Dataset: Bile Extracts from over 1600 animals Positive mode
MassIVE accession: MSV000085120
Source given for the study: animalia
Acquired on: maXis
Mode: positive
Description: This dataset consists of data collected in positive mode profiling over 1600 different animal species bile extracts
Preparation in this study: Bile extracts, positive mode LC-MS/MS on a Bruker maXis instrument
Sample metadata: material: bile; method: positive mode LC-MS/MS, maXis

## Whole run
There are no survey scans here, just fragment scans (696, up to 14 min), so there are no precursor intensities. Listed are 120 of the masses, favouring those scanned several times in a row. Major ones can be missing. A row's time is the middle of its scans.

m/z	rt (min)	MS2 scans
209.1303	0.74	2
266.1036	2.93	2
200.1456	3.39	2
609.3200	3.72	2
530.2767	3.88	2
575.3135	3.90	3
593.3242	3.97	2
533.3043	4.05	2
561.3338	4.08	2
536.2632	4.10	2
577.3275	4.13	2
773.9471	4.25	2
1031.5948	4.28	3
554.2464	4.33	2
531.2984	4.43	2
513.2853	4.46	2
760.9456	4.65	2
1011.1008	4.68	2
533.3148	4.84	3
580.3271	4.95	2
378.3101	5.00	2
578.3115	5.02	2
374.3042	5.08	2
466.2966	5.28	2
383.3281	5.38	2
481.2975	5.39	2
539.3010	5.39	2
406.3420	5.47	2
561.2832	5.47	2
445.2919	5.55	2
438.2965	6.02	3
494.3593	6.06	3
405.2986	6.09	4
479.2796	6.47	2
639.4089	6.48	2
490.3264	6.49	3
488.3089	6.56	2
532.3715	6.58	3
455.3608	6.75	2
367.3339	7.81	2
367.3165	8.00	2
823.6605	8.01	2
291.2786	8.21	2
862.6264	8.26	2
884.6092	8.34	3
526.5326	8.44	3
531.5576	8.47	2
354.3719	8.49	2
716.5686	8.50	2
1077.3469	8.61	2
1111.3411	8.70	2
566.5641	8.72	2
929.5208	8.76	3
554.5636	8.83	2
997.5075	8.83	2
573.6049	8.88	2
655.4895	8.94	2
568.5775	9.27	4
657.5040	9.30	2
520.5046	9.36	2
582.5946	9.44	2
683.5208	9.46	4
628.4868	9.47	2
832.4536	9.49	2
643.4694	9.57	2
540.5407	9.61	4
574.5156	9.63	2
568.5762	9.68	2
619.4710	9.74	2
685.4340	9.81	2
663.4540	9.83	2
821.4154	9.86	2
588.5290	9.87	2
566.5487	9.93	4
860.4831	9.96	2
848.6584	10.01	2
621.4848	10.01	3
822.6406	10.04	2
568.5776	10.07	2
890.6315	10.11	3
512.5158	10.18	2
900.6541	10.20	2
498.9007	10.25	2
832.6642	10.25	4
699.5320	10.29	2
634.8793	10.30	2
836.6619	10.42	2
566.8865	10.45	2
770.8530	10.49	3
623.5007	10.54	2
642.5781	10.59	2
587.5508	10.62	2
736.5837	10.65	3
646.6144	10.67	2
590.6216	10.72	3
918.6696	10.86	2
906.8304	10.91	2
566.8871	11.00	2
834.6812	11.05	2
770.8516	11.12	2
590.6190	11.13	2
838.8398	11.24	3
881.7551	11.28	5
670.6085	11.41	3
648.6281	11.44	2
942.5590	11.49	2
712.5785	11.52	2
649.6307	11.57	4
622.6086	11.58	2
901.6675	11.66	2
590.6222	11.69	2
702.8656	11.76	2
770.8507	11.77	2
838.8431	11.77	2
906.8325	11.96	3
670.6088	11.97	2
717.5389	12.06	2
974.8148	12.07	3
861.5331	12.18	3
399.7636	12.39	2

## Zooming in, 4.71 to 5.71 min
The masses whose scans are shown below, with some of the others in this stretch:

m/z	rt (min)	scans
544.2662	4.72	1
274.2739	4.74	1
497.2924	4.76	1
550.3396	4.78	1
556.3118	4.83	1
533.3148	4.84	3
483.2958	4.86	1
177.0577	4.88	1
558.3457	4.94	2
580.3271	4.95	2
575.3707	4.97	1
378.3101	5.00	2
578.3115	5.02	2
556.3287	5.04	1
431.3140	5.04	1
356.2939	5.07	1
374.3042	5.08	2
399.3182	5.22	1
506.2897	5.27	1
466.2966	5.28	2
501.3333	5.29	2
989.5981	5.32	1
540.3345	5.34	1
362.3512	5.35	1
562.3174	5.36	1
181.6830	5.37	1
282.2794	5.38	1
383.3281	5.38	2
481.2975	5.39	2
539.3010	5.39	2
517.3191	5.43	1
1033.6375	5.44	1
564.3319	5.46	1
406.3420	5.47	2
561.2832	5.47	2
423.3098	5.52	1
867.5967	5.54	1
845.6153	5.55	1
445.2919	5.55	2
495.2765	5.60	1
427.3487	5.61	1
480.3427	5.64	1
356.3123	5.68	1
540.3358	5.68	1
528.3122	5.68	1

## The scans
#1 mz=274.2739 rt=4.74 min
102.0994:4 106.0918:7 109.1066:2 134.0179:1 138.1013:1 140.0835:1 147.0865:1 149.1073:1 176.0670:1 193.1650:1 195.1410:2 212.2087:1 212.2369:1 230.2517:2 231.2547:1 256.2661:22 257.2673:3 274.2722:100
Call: Ion formula probably C16H36NO2+.

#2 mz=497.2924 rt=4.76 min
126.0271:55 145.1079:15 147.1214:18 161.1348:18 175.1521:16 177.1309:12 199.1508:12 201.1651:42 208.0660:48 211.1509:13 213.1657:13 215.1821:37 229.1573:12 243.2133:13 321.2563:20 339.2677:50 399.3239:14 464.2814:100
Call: C27H45O6S+; most likely C27H48O8S as [M+H-2H2O]+. No structure assigned. This scan alone may not settle the call. (p = 0.78).
Structure candidates for C27H48O8S [M+H-2H2O]+, most likely first: CC(COS(=O)(=O)O)C(O)CCC(C)C1CCC2C3C(O)CC4CC(O)CCC4(C)C3CC(O)C12C 4%; CC(CO)C(CCC(C)C1CCC2C3C(O)CC4CC(O)CCC4(C)C3CC(O)C12C)OS(=O)(=O)O (in silico) 4%; 5b-Cyprinol sulfate, CC(CCCC(CO)COS(=O)(=O)O)C1CCC2C3C(O)CC4CC(O)CCC4(C)C3CC(O)C12C 3%; something else 89%
Peak formulas, by exact mass: m/z 175.1521 C10H23S+; m/z 177.1309 C9H21OS+; m/z 199.1508 C12H23S+; m/z 201.1651 C15H21+; m/z 211.1509 C13H23S+; m/z 213.1657 C13H25S+; m/z 215.1821 C13H27S+; m/z 229.1573 C16H21O+; m/z 243.2133 C15H31S+; m/z 321.2563 C24H33+; m/z 339.2677 C24H35O+; m/z 399.3239 C27H43O2+ (loss of H2O4S)

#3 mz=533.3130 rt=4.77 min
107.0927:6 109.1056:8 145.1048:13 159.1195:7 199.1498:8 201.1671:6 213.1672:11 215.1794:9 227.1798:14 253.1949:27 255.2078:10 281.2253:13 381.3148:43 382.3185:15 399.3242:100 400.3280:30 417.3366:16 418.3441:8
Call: Composition C27H49O8S+; not identified further. This scan alone may not settle the call. Some main peaks are unassigned, so the spectrum may be mixed.

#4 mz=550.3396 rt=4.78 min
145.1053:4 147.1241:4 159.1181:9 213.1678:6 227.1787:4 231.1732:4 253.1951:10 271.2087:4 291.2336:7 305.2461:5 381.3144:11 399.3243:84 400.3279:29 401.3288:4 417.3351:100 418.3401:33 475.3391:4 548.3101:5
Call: Composition C27H52NO8S+; not identified further. This scan alone may not settle the call.

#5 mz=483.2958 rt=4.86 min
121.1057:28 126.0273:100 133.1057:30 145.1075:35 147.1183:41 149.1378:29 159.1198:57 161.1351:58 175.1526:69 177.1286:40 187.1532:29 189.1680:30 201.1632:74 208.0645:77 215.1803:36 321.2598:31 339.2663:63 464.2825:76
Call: By mass alone: 145.1075 C5H13N4O+.

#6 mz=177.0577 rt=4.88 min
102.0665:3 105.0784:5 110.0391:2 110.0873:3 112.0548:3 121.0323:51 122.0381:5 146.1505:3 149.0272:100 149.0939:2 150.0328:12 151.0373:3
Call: Neutral losses: C2H4 to 149.0272. Tentative formulas, best first: C7H13O3S+, score 0.49.

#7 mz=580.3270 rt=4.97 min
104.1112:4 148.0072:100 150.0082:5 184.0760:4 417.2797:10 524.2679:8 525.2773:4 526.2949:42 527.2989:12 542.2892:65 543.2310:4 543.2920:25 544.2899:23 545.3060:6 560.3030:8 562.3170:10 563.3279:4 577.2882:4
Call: Tentatively CC(CCCC(C)C1CCC2C3C(O)CC4CC(O)CCC4(C)C3CC(O)C12C)C(=O)NCCS(=O)(=O)O or a related isomer (C29H51NO7S, [M+Na]+). (p = 0.50).
Structure candidates for C29H51NO7S [M+Na]+, most likely first: CC(CCCC(C)C1CCC2C3C(O)CC4CC(O)CCC4(C)C3CC(O)C12C)C(=O)NCCS(=O)(=O)O 10%; CC(CCC(O)C(C)C(=O)NCCS(=O)(=O)O)C1CCC2C3C(O)CC4CC(O)CCC4(C)C3CCC12C (in silico) 5%; something else 85%
Peak formulas, by exact mass: m/z 148.0072 C4H6NO3S+; m/z 524.2679 C25H43NNaO7S+ (loss of C4H8); m/z 562.3170 C29H49NNaO6S+ (loss of H2O)

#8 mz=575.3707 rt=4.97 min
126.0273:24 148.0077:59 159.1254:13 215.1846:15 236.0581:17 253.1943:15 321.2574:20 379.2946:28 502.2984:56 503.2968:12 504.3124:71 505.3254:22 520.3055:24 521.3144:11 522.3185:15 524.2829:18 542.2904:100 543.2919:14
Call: Appears at about the same time as scan 7, and together they fit one molecule, C29H51NO7S, as [M+Na]+ there and [M+NH4]+ here. That would make the ion C29H55N2O7S+.
Structure candidates for C29H51NO7S [M+NH4]+, most likely first: CC(CCC(O)C(C)C(=O)NCCS(=O)(=O)O)C1CCC2C3C(O)CC4CC(O)CCC4(C)C3CCC12C (in silico) 15%; something else 85%
Peak formulas, by exact mass: m/z 236.0581 C8H14NO5S+; m/z 253.1943 C19H25+; m/z 321.2574 C16H37N2O2S+; m/z 379.2946 C22H39N2O3+ (loss of C7H16O4S); m/z 502.2984 C26H46O7S+•; m/z 504.3124 C29H46NO4S+; m/z 505.3254 C29H47NO4S+•; m/z 521.3144 C29H47NO5S+•

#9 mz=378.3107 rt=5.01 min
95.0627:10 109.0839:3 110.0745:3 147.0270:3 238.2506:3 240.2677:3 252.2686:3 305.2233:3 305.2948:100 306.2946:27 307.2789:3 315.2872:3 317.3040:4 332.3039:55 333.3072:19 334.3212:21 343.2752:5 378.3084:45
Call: C22H40N3O2+; most likely C22H39N3O2 as [M+H]+. No structure assigned. (p = 0.94). Class: Carboxylic acids and derivatives.
Structure candidates for C22H39N3O2 [M+H]+, most likely first: CCCCCCCCCCCCCCCC1NC(C(=O)O)Cc2[nH]cnc21 (in silico) 19%; something else 81%
Peak formulas, by exact mass: m/z 305.2948 C20H37N2+ (loss of C2H3NO2); m/z 332.3039 C21H38N3+ (loss of CH2O2); m/z 334.3212 C21H40N3+ (loss of CO2); m/z 343.2752 C22H35N2O+ (loss of H2O + NH3); m/z 378.3084 C22H40N3O2+ (precursor)

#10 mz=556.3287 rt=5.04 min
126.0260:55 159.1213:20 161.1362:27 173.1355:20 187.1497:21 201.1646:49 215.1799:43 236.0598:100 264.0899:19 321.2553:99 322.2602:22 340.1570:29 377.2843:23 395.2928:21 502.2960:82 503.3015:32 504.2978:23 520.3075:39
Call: C29H50NO7S+; most likely C29H49NO7S as [M+H]+. No structure assigned. (p = 0.83).
Structure candidates for C29H49NO7S [M+H]+, most likely first: CC(C(=O)CCC(C)C1CCC2C3C(O)CC4CC(O)CCC4(C)C3CCC12C)C(=O)NCCS(=O)(=O)O (in silico) 23%; something else 77%
Peak formulas, by exact mass: m/z 159.1213 C9H19S+; m/z 161.1362 C9H21S+; m/z 173.1355 C10H21S+; m/z 201.1646 C15H21+; m/z 215.1799 C16H23+; m/z 236.0598 C8H14NO5S+; m/z 264.0899 C10H18NO5S+; m/z 340.1570 C17H26NO4S+; m/z 377.2843 C27H37O+; m/z 395.2928 C27H39O2+; m/z 520.3075 C29H46NO5S+ (loss of 2 H2O)

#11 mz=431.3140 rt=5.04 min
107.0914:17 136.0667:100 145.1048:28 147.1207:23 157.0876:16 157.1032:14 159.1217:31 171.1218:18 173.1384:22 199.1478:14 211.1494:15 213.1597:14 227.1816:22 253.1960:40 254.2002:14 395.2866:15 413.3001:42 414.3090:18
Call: Composition C27H43O4+; not identified further. This scan alone may not settle the call. Some main peaks are unassigned, so the spectrum may be mixed.

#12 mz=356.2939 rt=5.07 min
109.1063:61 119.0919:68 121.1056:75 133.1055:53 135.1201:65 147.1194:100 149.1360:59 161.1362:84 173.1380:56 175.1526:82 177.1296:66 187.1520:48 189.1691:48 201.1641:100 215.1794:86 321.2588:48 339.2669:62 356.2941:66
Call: Ion formula probably C24H38NO+. Possibly formed in the source. Some main peaks are unassigned, so the spectrum may be mixed.

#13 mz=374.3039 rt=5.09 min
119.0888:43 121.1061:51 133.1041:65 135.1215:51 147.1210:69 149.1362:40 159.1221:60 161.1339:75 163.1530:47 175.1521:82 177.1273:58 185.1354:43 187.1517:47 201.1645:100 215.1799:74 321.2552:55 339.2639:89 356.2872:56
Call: Ion formula probably C24H40NO2+. This ion alone may not settle the call. Some main peaks are unassigned, so the spectrum may be mixed.

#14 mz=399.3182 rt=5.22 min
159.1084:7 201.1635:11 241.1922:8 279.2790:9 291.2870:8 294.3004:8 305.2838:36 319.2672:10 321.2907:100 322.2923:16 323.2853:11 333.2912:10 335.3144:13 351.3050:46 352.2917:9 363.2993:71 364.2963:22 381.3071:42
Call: Neutral losses: H2O to 381.3071, 2 H2O to 363.2993.

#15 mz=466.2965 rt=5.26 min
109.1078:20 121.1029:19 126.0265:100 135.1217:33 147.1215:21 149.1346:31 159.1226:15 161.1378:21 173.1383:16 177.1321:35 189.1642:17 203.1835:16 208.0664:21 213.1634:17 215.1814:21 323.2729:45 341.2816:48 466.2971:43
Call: Composition C26H44NO4S+; not identified further. This scan alone may not settle the call.

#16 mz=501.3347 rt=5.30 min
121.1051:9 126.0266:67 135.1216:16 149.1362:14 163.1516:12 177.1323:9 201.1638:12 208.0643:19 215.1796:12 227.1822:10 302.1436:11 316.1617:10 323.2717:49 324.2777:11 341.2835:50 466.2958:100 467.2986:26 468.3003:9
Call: Taurolithocholic acid, CC(CCC(=O)NCCS(=O)(=O)O)C1CCC2C3CCC4CC(O)CCC4(C)C3CCC12C or a close isomer (C26H45NO5S, [M+NH4]+). (p = 0.92).
Structure candidates for C26H45NO5S [M+NH4]+, most likely first: Taurolithocholic acid, CC(CCC(=O)NCCS(=O)(=O)O)C1CCC2C3CCC4CC(O)CCC4(C)C3CCC12C 41%; CC(CCC(=O)NCCS(=O)(=O)O)C1CCC2C3CCC4CC(O)CCC4(C)C3CC(C)C12 3%; something else 56%
Peak formulas, by exact mass: m/z 201.1638 C15H21+; m/z 208.0643 C7H14NO4S+; m/z 215.1796 C16H23+; m/z 227.1822 C14H27S+; m/z 302.1436 C14H24NO4S+ (loss of C12H25NO); m/z 341.2835 C24H37O+; m/z 466.2958 C26H44NO4S+ (loss of H2O + NH3)

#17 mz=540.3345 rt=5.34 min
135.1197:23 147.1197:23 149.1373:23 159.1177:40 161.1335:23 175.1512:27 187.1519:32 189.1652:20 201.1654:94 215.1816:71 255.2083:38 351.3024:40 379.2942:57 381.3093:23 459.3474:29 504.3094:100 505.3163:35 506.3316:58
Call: Composition C29H50NO6S+; not identified further.

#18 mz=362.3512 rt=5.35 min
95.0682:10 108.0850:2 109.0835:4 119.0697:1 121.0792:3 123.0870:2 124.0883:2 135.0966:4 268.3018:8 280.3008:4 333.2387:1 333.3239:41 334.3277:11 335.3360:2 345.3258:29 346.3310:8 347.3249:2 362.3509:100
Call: Neutral losses: NH3 to 345.3258. Tentative formulas, best first: C21H45N3Na+, score 0.11.

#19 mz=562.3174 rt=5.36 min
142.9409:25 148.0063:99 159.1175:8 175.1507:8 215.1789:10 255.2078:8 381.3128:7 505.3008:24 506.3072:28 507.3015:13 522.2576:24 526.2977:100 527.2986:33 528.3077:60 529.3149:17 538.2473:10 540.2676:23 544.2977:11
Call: Ion formula probably C29H49NNaO6S+. (p = 0.61).
Structure candidates for C29H49NO6S [M+Na]+, most likely first: CC(=CCCC(C)C1CCC2C3C(O)CC4CC(O)CCC4(C)C3CCC12C)C(=O)NCCS(=O)(=O)O (in silico) 7%; CCC1C(=O)C2C3CCC(C(C)CC(C)C(=O)NCCS(=O)(=O)O)C3(C)CCC2C2(C)CCC(O)CC12 5%; something else 88%
Peak formulas, by exact mass: m/z 142.9409 C2NaO4S+; m/z 148.0063 C4H6NO3S+; m/z 159.1175 C12H15+; m/z 175.1507 C10H23S+; m/z 215.1789 C16H23+; m/z 505.3008 C29H45O5S+

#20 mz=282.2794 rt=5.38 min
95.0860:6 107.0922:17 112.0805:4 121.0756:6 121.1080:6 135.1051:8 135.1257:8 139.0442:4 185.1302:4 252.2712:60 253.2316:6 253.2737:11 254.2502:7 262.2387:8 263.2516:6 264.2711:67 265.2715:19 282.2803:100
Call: Composition C18H36NO+; not identified further. This scan alone may not settle the call.

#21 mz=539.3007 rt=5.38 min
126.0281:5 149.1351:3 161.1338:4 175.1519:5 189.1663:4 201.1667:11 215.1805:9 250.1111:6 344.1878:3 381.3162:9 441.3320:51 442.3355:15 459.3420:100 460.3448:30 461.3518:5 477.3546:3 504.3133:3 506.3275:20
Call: C27H48NaO7S+; most likely C27H48O7S as [M+Na]+. No structure assigned. (p = 0.82).
Peak formulas, by exact mass: m/z 175.1519 C10H23S+; m/z 189.1663 C11H25S+; m/z 201.1667 C12H25S+; m/z 215.1805 C16H23+; m/z 441.3320 C27H46NaO3+ (loss of H2O4S); m/z 459.3420 C27H48NaO4+ (loss of SO3)

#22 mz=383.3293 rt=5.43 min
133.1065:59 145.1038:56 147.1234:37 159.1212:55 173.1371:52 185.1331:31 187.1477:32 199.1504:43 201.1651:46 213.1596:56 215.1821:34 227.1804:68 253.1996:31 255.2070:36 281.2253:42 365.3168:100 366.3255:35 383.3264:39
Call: Composition C27H43O+; not identified further. This scan alone may not settle the call. Some main peaks are unassigned, so the spectrum may be mixed.

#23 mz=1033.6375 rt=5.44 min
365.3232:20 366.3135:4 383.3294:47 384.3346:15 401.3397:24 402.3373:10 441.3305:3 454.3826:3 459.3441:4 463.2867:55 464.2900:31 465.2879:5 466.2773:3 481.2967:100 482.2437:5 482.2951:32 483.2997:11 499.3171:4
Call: Ion formula probably C54H97O14S2+. (p = 0.83).
Peak formulas, by exact mass: m/z 365.3232 C24H45S+; m/z 383.3294 C27H43O+; m/z 401.3397 C27H45O2+; m/z 464.2900 C30H40O4+•; m/z 482.2951 C37H38+•

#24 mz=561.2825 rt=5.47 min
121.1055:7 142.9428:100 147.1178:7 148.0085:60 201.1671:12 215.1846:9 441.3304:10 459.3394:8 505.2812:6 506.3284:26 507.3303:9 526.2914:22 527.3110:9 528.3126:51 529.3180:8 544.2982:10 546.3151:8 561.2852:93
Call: Comes out with scan 21, and together they fit one molecule, C27H48O7S, as [M+Na]+ there and [M+2Na-H]+ here. Going by this scan only: By mass alone: 147.1178 C11H15+.

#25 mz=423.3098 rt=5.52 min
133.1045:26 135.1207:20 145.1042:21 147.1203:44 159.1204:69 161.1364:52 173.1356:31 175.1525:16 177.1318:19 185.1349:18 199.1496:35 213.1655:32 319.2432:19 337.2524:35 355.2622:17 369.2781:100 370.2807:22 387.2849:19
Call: Composition C25H43O5+; not identified further. This scan alone may not settle the call. Some main peaks are unassigned, so the spectrum may be mixed.

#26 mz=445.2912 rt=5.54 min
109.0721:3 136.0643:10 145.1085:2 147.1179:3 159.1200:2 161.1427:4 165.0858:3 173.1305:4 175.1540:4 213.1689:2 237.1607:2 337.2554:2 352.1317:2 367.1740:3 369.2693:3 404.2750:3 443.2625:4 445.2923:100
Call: Ion formula probably C25H42NaO5+. This scan alone may not settle the call.

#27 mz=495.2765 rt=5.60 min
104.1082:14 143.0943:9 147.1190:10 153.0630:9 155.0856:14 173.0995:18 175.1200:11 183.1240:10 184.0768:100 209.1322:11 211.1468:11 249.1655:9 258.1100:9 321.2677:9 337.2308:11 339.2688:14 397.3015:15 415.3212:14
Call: Neutral losses: SO3 to 415.3212, H3PO4 to 397.3015. By mass alone: 155.0856 C12H11+.

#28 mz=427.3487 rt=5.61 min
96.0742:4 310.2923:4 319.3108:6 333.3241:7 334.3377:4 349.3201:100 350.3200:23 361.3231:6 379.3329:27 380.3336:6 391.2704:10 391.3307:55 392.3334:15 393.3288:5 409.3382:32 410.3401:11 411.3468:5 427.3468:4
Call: Neutral losses: H2O to 409.3382, 2 H2O to 391.3307.

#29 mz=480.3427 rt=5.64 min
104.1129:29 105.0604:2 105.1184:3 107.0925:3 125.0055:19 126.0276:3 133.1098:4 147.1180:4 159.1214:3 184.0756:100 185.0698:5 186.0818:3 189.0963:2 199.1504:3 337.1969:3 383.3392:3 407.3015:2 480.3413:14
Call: Composition C24H51NO6P+; not identified further.

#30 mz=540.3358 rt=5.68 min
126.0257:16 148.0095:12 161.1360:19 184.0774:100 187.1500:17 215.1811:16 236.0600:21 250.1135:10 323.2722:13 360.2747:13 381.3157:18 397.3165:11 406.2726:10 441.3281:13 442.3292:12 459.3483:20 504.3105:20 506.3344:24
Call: Ion formula probably C29H50NO6S+.

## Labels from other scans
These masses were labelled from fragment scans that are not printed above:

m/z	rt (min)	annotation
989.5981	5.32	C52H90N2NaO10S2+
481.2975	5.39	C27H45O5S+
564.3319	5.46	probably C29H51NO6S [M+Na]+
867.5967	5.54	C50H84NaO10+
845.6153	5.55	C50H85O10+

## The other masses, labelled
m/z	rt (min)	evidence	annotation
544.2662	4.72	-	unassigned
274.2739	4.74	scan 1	tentatively C16H36NO2+
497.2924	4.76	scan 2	probably C27H48O8S [M+H-2H2O]+
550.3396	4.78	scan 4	probably C27H52NO8S+
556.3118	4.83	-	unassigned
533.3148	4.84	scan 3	probably C27H49O8S+ (the spectrum may be mixed)
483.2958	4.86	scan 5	unassigned
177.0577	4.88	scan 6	unassigned
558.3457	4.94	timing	probably [M+H]+ of the molecule that gives 580.3271 (C29H51NO7S)
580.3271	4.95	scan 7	tentatively CC(CCCC(C)C1CCC2C3C(O)CC4CC(O)CCC4(C)C3CC(O)C12C)C(=O)NCCS(=O)(=O)O or an isomer, C29H51NO7S [M+Na]+
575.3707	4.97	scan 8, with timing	probably [M+NH4]+ of the molecule that gives 580.3271 (C29H51NO7S)
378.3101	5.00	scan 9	probably C22H39N3O2 [M+H]+
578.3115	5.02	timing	probably [M+Na]+ of the molecule that gives 556.3287 (C29H49NO7S)
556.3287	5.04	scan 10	probably C29H49NO7S [M+H]+
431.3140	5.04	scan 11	probably C27H43O4+ (the spectrum may be mixed)
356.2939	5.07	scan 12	tentatively C24H38NO+ (the spectrum may be mixed)
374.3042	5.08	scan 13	tentatively C24H40NO2+ (the spectrum may be mixed)
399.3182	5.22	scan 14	unassigned
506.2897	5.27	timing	probably [M+Na]+ of the molecule that gives 501.3333 (Taurolithocholic acid or an isomer)
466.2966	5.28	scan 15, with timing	probably [M+H-H2O]+ of the molecule that gives 501.3333 (Taurolithocholic acid or an isomer)
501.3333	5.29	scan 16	Taurolithocholic acid or an isomer, C26H45NO5S [M+NH4]+
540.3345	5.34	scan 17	probably C29H50NO6S+
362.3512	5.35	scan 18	unassigned
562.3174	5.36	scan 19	tentatively C29H49NNaO6S+
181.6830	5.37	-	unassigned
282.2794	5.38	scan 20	probably C18H36NO+
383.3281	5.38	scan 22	probably C27H43O+ (the spectrum may be mixed)
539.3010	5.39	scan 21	probably C27H48O7S [M+Na]+
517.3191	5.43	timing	probably [M+H]+ of the molecule that gives 539.3010 (C27H48O7S)
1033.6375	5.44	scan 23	tentatively C54H97O14S2+
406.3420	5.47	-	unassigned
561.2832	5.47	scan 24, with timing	probably [M+2Na-H]+ of the molecule that gives 539.3010 (C27H48O7S)
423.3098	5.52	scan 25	probably C25H43O5+ (the spectrum may be mixed)
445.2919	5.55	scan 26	tentatively C25H42NaO5+
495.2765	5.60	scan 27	unassigned
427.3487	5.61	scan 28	unassigned
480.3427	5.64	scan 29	probably C24H51NO6P+
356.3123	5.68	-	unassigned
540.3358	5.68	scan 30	tentatively C29H50NO6S+
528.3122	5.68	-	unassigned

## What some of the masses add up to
- At 4.95 min, 3 masses probably come from one molecule, tentatively CC(CCCC(C)C1CCC2C3C(O)CC4CC(O)CCC4(C)C3CC(O)C12C)C(=O)NCCS(=O)(=O)O or an isomer (C29H51NO7S): 580.3271 [M+Na]+, 558.3457 [M+H]+ and 575.3707 [M+NH4]+.
- At 5.04 min, 2 masses probably come from one molecule, C29H49NO7S: 556.3287 [M+H]+ and 578.3115 [M+Na]+.
- At 5.29 min, 3 masses probably come from one molecule, Taurolithocholic acid or an isomer (C26H45NO5S): 501.3333 [M+NH4]+, 506.2897 [M+Na]+ and 466.2966 [M+H-H2O]+.
- At 5.39 min, 3 masses probably come from one molecule, C27H48O7S: 539.3010 [M+Na]+, 517.3191 [M+H]+ and 561.2832 [M+2Na-H]+.